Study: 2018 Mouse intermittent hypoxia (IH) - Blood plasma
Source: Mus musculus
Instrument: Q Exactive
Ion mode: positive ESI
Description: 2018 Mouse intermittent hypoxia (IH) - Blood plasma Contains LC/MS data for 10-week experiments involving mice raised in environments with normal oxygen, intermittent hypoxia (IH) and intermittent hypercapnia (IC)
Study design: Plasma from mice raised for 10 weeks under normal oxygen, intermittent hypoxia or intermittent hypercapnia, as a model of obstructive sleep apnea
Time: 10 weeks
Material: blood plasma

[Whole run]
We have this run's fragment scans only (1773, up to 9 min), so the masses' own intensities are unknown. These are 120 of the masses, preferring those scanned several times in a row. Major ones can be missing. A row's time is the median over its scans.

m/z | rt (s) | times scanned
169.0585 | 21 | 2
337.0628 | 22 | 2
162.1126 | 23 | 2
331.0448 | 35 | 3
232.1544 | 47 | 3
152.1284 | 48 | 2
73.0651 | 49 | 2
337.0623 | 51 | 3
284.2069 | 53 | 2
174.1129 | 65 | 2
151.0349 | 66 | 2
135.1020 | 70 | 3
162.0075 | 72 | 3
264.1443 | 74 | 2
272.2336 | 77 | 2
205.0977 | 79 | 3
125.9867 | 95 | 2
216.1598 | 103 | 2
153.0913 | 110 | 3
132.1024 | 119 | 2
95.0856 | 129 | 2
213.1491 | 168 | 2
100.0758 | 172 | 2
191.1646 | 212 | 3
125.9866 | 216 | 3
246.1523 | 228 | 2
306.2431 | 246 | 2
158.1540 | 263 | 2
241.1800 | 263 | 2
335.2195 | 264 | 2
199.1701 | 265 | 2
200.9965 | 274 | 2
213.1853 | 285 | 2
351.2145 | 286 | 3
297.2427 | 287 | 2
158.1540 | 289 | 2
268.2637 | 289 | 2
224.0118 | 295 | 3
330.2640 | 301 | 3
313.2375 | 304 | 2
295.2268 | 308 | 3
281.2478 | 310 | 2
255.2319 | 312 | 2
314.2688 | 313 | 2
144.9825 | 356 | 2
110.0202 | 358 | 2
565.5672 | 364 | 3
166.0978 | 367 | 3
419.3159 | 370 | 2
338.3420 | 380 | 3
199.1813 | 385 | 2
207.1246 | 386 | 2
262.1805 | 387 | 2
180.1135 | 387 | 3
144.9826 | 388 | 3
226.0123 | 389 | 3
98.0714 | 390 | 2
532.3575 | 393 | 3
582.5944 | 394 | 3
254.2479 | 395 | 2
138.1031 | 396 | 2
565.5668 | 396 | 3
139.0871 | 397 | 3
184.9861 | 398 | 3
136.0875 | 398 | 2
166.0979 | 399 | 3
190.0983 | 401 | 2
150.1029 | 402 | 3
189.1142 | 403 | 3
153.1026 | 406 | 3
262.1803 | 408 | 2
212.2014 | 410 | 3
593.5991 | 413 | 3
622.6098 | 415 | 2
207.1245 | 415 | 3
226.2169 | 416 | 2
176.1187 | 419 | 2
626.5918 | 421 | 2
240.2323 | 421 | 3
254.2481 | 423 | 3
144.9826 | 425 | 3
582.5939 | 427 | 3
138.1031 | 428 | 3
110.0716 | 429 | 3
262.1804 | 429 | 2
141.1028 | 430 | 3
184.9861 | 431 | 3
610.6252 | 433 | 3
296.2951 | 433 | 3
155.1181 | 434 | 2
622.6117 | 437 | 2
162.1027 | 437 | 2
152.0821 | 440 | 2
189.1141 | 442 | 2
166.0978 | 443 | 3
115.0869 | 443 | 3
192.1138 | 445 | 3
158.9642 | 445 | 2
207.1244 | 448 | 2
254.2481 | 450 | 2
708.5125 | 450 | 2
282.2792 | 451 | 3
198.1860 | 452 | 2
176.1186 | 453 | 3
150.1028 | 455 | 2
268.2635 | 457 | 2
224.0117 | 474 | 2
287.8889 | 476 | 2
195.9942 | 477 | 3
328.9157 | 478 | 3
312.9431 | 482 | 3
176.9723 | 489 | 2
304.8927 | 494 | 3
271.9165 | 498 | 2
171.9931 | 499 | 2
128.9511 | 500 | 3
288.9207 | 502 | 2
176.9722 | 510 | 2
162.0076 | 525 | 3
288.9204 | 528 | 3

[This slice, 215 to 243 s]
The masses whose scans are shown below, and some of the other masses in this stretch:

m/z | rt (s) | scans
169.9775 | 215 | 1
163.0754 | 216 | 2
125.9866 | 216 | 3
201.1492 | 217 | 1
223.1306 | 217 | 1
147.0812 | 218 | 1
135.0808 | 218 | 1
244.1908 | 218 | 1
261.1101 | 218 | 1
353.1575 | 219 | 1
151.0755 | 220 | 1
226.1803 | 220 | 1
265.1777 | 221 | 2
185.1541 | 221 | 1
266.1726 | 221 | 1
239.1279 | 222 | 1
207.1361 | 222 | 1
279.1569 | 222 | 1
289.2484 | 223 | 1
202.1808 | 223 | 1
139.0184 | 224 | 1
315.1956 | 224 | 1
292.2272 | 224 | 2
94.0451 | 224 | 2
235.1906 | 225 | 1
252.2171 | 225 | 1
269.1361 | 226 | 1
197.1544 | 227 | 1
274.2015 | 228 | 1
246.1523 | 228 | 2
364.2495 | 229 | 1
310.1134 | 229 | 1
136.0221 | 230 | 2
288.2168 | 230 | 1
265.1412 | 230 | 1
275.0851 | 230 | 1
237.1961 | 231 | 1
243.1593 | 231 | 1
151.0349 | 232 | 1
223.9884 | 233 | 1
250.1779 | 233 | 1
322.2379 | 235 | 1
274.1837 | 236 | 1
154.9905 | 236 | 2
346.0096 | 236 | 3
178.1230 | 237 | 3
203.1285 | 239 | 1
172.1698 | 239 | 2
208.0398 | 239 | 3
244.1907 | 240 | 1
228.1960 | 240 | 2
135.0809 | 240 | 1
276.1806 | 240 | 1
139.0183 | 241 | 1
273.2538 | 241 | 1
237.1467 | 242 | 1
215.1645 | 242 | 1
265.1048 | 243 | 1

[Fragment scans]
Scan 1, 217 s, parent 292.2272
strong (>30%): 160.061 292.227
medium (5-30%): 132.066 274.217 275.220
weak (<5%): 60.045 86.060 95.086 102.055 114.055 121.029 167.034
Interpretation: Best ion formula, uncertain: C18H30NO2+.

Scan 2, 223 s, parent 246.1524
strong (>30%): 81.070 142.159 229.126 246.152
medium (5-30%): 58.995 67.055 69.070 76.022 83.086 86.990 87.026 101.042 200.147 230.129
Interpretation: Likely 2-octyl-1,3-thiazolidine-4-carboxylic acid, CCCCCCCCC1NC(C(=O)O)CS1 (C12H23NO2S, [M+H]+). Likely class: Carboxylic acids and derivatives.
Peak formulas, by exact mass: m/z 58.995 C2H3S+ | m/z 67.055 C5H7+ | m/z 69.070 C5H9+ | m/z 76.022 C2H6NS+ | m/z 81.070 C6H9+ | m/z 83.086 C6H11+ | m/z 86.990 C3H3OS+ | m/z 87.026 C4H7S+ | m/z 101.042 C5H9S+ | m/z 142.159 C9H20N+ | m/z 200.147 C11H22NS+ | m/z 229.126 C12H21O2S+ | m/z 246.152 C12H24NO2S+ precursor
Structure candidates for C12H23NO2S [M+H]+, most likely first: 2-octyl-1,3-thiazolidine-4-carboxylic acid, CCCCCCCCC1NC(C(=O)O)CS1: 0.70 | other: 0.30

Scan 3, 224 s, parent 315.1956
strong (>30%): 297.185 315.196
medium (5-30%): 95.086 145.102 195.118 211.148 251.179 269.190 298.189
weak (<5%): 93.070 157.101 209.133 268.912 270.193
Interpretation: The ion is C20H27O3+.
Peak formulas, by exact mass: m/z 93.070 C7H9+ | m/z 95.086 C7H11+ | m/z 145.102 C11H13+ | m/z 157.101 C12H13+ | m/z 195.118 C15H15+ | m/z 209.133 C16H17+ | m/z 211.148 C16H19+ | m/z 251.179 C19H23+ | m/z 269.190 C19H25O+ | m/z 297.185 C20H25O2+ | m/z 315.196 C20H27O3+ precursor

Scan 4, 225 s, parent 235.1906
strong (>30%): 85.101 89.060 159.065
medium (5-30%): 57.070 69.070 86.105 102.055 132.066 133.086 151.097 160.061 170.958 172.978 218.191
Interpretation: Ion C12H27O4+, likely [M+H]+ of C12H26O4; structure open. Likely class: Organooxygen compounds.
Peak formulas, by exact mass: m/z 57.070 C4H9+ | m/z 69.070 C5H9+ | m/z 85.101 C6H13+ | m/z 89.060 C4H9O2+ | m/z 133.086 C6H13O3+ | m/z 151.097 C6H15O4+
Structure candidates for C12H26O4 [M+H]+, most likely first: 2-[2-(2-hexoxyethoxy)ethoxy]ethanol, CCCCCCOCCOCCOCCO: 0.41 | 2-[2-[2-(4-methylpentoxy)ethoxy]ethoxy]ethanol, CC(C)CCCOCCOCCOCCO: 0.07 | other: 0.52

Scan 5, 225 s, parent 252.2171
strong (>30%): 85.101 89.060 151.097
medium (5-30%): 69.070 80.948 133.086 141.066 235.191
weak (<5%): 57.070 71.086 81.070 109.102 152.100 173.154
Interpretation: Comes out with scan 4, and together they fit one molecule, C12H26O4, as [M+H]+ there and [M+NH4]+ here. So this ion is probably C12H30NO4+.
Peak formulas, by exact mass: m/z 57.070 C4H9+ | m/z 69.070 C5H9+ | m/z 81.070 C6H9+ | m/z 85.101 C6H13+ | m/z 89.060 C4H9O2+ | m/z 133.086 C6H13O3+ | m/z 151.097 C6H15O4+ | m/z 235.191 C12H27O4+

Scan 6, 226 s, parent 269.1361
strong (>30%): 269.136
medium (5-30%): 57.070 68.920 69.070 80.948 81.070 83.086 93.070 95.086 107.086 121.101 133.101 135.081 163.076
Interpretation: The ion is C12H22NaO5+. Another ion of the same compound would help confirm this.
Peak formulas, by exact mass: m/z 57.070 C4H9+ | m/z 69.070 C5H9+ | m/z 81.070 C6H9+ | m/z 83.086 C6H11+ | m/z 93.070 C7H9+ | m/z 95.086 C7H11+ | m/z 107.086 C8H11+ | m/z 121.101 C9H13+ | m/z 133.101 C10H13+ | m/z 135.081 C9H11O+ | m/z 163.076 C10H11O2+ | m/z 269.136 C12H22NaO5+ precursor

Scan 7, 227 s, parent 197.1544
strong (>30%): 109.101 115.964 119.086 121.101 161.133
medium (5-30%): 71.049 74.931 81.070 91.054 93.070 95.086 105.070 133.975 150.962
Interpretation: The ion is C12H21O2+.
Peak formulas, by exact mass: m/z 71.049 C4H7O+ | m/z 81.070 C6H9+ | m/z 91.054 C7H7+ | m/z 93.070 C7H9+ | m/z 95.086 C7H11+ | m/z 105.070 C8H9+ | m/z 109.101 C8H13+ | m/z 119.086 C9H11+ | m/z 121.101 C9H13+ | m/z 161.133 C12H17+

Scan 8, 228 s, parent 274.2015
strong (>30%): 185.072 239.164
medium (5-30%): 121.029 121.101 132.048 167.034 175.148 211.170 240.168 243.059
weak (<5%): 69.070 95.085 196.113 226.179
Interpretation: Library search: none. No confident formula. Mass differences fit H2O + NH3 to 239.164.

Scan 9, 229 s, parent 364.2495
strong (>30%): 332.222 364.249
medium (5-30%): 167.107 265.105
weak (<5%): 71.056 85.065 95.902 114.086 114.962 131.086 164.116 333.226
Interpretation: Best ion formula, uncertain: C21H34NO4+.
Peak formulas, by exact mass: m/z 85.065 C5H9O+ | m/z 131.086 C10H11+ | m/z 167.107 C10H15O2+ | m/z 332.222 C20H30NO3+ | m/z 364.249 C21H34NO4+ precursor
Structure candidates for C21H33NO4 [M+H]+, most likely first: COCC1CCCN1CC1C(=O)OC2CC3(C)CCCC4(CO4)C3CC21: 0.06 | CCN1CC2CCC(OC)C34C2CC(C13)C1(O)CC(O)C2CC4C1C2O (in silico): 0.04 | other: 0.90

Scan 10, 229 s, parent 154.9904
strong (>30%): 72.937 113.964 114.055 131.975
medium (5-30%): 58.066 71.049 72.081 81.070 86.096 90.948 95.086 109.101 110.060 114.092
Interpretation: Likely iron adduct ion: FeC4H7N2O+.

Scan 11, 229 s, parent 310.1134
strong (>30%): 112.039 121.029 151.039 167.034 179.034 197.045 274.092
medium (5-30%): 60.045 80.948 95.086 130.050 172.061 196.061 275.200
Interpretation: [M+H]+ of C11H19NO9; probably N-acetylneuraminate, CC(=O)NC1C(O)CC(O)(C(=O)O)OC1C(O)C(O)CO or a near isomer.
Peak formulas, by exact mass: m/z 60.045 C2H6NO+ | m/z 95.086 C7H11+ | m/z 112.039 C5H6NO2+ | m/z 121.029 C7H5O2+ | m/z 130.050 C5H8NO3+ | m/z 151.039 C8H7O3+ | m/z 167.034 C8H7O4+ | m/z 172.061 C7H10NO4+ | m/z 179.034 C9H7O4+ | m/z 196.061 C9H10NO4+ | m/z 197.045 C9H9O5+ | m/z 274.092 C11H16NO7+
Structure candidates for C11H19NO9 [M+H]+, most likely first: N-acetylneuraminate, CC(=O)NC1C(O)CC(O)(C(=O)O)OC1C(O)C(O)CO: 0.36 | Aceneuramic acid, CC(=O)NC(C(O)CC(=O)C(=O)O)C(O)C(O)C(O)CO: 0.06 | CC(=O)NC1C(O)CC(O)(C(=O)O)OC(CO)C(O)C1O: 0.05 | other: 0.53

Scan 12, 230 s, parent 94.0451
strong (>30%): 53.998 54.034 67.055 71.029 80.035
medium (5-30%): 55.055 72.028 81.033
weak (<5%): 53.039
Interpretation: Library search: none. No confident formula.

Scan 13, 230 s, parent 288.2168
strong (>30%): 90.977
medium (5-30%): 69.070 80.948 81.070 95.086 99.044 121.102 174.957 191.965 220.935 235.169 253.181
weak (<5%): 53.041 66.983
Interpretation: The ion is C15H30NO4+. A better scan would help confirm this. Much of the strong signal is not assigned to this ion.

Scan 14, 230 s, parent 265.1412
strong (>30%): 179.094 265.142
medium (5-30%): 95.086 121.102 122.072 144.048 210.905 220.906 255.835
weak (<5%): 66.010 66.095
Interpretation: The ion is C13H22NaO4+. Another ion of the same compound would help confirm this.

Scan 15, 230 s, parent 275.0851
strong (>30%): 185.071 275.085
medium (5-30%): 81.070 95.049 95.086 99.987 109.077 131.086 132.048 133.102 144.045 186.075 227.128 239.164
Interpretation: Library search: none. Formula candidates: C14H15N2O2S+ 0.49. By mass alone: 133.102 C10H13+, 131.086 C10H11+, 95.086 C7H11+, 81.070 C6H9+.

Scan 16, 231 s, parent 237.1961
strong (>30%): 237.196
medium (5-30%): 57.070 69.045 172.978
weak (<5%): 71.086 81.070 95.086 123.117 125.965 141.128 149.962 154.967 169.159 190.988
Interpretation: Ion C14H25N2O+, likely [M+H]+ of C14H24N2O; structure open.
Peak formulas, by exact mass: m/z 57.070 C4H9+ | m/z 69.045 C3H5N2+ | m/z 71.086 C5H11+ | m/z 81.070 C6H9+ | m/z 95.086 C7H11+ | m/z 123.117 C9H15+ | m/z 141.128 C9H17O+ | m/z 169.159 C11H21O+ | m/z 237.196 C14H25N2O+ precursor
Structure candidates for C14H24N2O [M+H]+, most likely first: CCCCCCCCC(=O)CCn1ccnc1 (in silico): 0.22 | other: 0.78

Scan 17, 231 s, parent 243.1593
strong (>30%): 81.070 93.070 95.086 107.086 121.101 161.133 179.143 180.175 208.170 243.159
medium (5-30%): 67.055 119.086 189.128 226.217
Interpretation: Likely the lipid FA 13:2;O2 (C13H22O4, [M+H]+).
Peak formulas, by exact mass: m/z 67.055 C5H7+ | m/z 81.070 C6H9+ | m/z 93.070 C7H9+ | m/z 95.086 C7H11+ | m/z 107.086 C8H11+ | m/z 119.086 C9H11+ | m/z 121.101 C9H13+ | m/z 161.133 C12H17+ | m/z 179.143 C12H19O+ | m/z 189.128 C13H17O+ | m/z 243.159 C13H23O4+ precursor

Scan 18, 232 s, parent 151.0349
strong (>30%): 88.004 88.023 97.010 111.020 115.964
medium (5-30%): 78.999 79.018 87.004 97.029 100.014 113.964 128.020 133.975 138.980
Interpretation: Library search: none. No confident formula. By mass alone: 97.029 C5H5O2+.

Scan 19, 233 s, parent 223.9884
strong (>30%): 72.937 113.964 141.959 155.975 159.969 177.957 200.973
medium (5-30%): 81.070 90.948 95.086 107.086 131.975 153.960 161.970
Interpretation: Likely inorganic or metal-containing ion.

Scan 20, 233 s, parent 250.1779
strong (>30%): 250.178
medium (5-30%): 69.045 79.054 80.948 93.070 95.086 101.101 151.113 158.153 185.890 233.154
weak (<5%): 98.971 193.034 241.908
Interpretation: The ion is C13H25NNaO2+. Another ion of the same compound would help confirm this.

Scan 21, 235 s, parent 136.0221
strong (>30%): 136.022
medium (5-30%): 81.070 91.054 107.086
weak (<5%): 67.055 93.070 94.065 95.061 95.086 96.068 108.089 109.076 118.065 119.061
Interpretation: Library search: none. No confident formula.

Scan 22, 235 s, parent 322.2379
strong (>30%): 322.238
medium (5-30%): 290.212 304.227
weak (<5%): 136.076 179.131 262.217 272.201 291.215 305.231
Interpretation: Ion C19H32NO3+, likely [M+H]+ of C19H31NO3; structure open.
Peak formulas, by exact mass: m/z 262.217 C17H28NO+ | m/z 290.212 C18H28NO2+ | m/z 304.227 C19H30NO2+ | m/z 322.238 C19H32NO3+ precursor

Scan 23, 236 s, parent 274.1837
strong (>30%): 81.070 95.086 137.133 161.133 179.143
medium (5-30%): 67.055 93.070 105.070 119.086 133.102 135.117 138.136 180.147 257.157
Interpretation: The ion is C14H28NO2S+.
Peak formulas, by exact mass: m/z 67.055 C5H7+ | m/z 81.070 C6H9+ | m/z 93.070 C7H9+ | m/z 95.086 C7H11+ | m/z 105.070 C8H9+ | m/z 119.086 C9H11+ | m/z 133.102 C10H13+ | m/z 135.117 C10H15+ | m/z 137.133 C10H17+ | m/z 161.133 C12H17+ | m/z 179.143 C12H19O+ | m/z 257.157 C14H25O2S+

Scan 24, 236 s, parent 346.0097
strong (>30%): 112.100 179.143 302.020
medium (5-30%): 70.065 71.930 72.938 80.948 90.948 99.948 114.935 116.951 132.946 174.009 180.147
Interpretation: Likely iron adduct ion: FeC10H14N2O8+.

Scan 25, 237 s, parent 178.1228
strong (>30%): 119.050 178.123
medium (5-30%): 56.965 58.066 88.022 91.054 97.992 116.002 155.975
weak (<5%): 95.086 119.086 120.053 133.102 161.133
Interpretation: Best ion formula, uncertain: C11H16NO+.

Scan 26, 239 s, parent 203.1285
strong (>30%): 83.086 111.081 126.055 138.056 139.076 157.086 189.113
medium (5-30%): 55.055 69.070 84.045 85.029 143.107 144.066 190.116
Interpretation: Ion C10H19O4+, likely [M+H]+ of C10H18O4; structure open.
Peak formulas, by exact mass: m/z 55.055 C4H7+ | m/z 69.070 C5H9+ | m/z 83.086 C6H11+ | m/z 85.029 C4H5O2+ | m/z 111.081 C7H11O+ | m/z 139.076 C8H11O2+ | m/z 143.107 C8H15O2+ | m/z 157.086 C8H13O3+ | m/z 189.113 C9H17O4+
Structure candidates for C10H18O4 [M+H]+, most likely first: Dimethyl suberate, COC(=O)CCCCCCC(=O)OC: 0.07 | Sebacic acid, O=C(O)CCCCCCCCC(=O)O: 0.03 | other: 0.90

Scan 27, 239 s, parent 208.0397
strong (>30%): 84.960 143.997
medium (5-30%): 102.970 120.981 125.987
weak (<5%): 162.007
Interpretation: Likely calcium adduct ion: CaC7H10N3O2+.

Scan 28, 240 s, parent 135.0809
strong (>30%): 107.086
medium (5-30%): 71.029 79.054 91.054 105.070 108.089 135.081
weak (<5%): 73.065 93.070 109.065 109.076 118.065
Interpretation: Ion C9H11O+, likely [M+H]+ of C9H10O; structure open.
Peak formulas, by exact mass: m/z 79.054 C6H7+ | m/z 91.054 C7H7+ | m/z 105.070 C8H9+ | m/z 107.086 C8H11+ | m/z 135.081 C9H11O+ precursor
Structure candidates for C9H10O [M+H]+, most likely first: 3,4-Dimethylbenzaldehyde, Cc1ccc(C=O)cc1C: 0.15 | 2,4-Dimethylbenzaldehyde, Cc1ccc(C=O)c(C)c1: 0.07 | 3,5-Dimethylbenzaldehyde, Cc1cc(C)cc(C=O)c1: 0.04 | other: 0.74

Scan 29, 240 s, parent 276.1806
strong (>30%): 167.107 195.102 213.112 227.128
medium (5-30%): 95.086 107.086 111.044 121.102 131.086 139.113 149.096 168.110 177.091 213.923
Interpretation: Ion C13H26NO5+, likely [M+NH4]+ of C13H22O5; structure open.
Peak formulas, by exact mass: m/z 95.086 C7H11+ | m/z 107.086 C8H11+ | m/z 111.044 C6H7O2+ | m/z 121.102 C9H13+ | m/z 131.086 C10H11+ | m/z 139.113 C9H15O+ | m/z 149.096 C10H13O+ | m/z 167.107 C10H15O2+ | m/z 177.091 C11H13O2+ | m/z 195.102 C11H15O3+ | m/z 213.112 C11H17O4+ | m/z 227.128 C12H19O4+
Structure candidates for C13H22O5 [M+NH4]+, most likely first: dimethyl 4-oxoundecanedioate, COC(=O)CCCCCCC(=O)CCC(=O)OC: 0.43 | dimethyl 6-oxoundecanedioate, COC(=O)CCCCC(=O)CCCCC(=O)OC: 0.09 | dimethyl 5-oxoundecanedioate, COC(=O)CCCCCC(=O)CCCC(=O)OC: 0.06 | dimethyl 2-(4-oxobutyl)heptanedioate, COC(=O)CCCCC(CCCC=O)C(=O)OC: 0.06 | other: 0.36

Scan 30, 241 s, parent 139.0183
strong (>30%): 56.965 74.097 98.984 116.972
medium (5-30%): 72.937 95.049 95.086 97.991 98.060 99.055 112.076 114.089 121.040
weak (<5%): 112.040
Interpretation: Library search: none. No confident formula.

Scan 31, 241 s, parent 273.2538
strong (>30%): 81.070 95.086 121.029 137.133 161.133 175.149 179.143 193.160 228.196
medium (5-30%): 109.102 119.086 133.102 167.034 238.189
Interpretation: Possibly a dimer of the ion at 137.133. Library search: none. Formula candidates: C15H33N2O2+ 0.16. Mass differences fit C2H7N to 228.196. By mass alone: 137.133 C10H17+, 109.102 C8H13+, 95.086 C7H11+, 81.070 C6H9+.

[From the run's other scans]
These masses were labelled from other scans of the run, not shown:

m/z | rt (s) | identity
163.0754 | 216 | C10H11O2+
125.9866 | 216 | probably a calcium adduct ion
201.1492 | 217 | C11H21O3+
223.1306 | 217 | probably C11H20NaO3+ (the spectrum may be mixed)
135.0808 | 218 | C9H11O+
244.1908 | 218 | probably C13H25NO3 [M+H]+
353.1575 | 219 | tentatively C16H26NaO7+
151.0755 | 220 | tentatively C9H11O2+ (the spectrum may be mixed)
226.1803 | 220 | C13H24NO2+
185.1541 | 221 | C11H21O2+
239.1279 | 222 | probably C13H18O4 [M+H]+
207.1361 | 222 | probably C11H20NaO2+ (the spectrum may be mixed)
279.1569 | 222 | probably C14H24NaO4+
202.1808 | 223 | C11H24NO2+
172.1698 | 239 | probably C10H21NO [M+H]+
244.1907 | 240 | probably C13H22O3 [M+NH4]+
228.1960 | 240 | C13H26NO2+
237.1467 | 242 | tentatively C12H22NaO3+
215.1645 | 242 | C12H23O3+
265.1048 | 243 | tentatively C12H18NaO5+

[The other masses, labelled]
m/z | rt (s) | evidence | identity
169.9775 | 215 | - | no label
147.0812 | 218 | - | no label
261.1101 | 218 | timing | probably [M+Na]+ of the molecule that gives 239.1279 (C13H18O4)
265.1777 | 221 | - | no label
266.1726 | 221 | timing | probably [M+Na]+ of the molecule that gives 244.1908 (C13H25NO3)
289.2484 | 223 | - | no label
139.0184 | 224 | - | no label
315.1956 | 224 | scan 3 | C20H27O3+
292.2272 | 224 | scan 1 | tentatively C18H30NO2+
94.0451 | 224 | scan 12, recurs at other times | no label (perhaps background, or a peak's tail)
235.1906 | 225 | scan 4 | probably C12H26O4 [M+H]+
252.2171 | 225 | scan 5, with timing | probably [M+NH4]+ of the molecule that gives 235.1906 (C12H26O4)
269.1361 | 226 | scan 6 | probably C12H22NaO5+
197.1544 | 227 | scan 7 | C12H21O2+
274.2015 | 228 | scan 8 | no label
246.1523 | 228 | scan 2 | likely 2-octyl-1,3-thiazolidine-4-carboxylic acid, C12H23NO2S [M+H]+
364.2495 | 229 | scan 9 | tentatively C21H34NO4+
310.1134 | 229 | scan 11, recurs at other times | likely N-acetylneuraminate or an isomer, C11H19NO9 [M+H]+ (perhaps background, or a peak's tail)
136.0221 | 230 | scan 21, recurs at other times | no label (perhaps background, or a peak's tail)
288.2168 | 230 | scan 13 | probably C15H30NO4+ (the spectrum may be mixed)
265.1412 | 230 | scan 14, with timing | probably [M+Na]+ of the molecule that gives 243.1593 (likely FA 13:2;O2)
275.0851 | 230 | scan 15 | no label
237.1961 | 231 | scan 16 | probably C14H24N2O [M+H]+
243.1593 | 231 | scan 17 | likely FA 13:2;O2, C13H22O4 [M+H]+
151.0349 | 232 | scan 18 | no label
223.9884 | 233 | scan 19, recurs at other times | probably an inorganic or metal-containing ion (perhaps background, or a peak's tail)
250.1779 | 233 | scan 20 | probably C13H25NNaO2+
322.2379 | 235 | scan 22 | probably C19H31NO3 [M+H]+
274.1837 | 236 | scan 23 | C14H28NO2S+
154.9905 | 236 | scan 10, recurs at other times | probably an iron adduct ion (perhaps background, or a peak's tail)
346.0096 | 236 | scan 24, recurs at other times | probably an iron adduct ion (perhaps background, or a peak's tail)
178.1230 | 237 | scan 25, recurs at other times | tentatively C11H16NO+ (perhaps background, or a peak's tail)
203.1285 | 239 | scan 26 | probably C10H18O4 [M+H]+
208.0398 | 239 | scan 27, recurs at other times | probably a calcium adduct ion (perhaps background, or a peak's tail)
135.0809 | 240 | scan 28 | probably C9H10O [M+H]+
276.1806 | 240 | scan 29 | probably C13H22O5 [M+NH4]+
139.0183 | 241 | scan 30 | no label
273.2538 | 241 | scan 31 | no label

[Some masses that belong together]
- At 218 s, 2 masses probably come from one molecule, C13H25NO3: 244.1908 [M+H]+ and 266.1726 [M+Na]+.
- At 222 s, 2 masses probably come from one molecule, C13H18O4: 239.1279 [M+H]+ and 261.1101 [M+Na]+.
- At 225 s, 2 masses probably come from one molecule, C12H26O4: 235.1906 [M+H]+ and 252.2171 [M+NH4]+.
- At 231 s, 2 masses probably come from one molecule, likely FA 13:2;O2 (C13H22O4): 243.1593 [M+H]+ and 265.1412 [M+Na]+.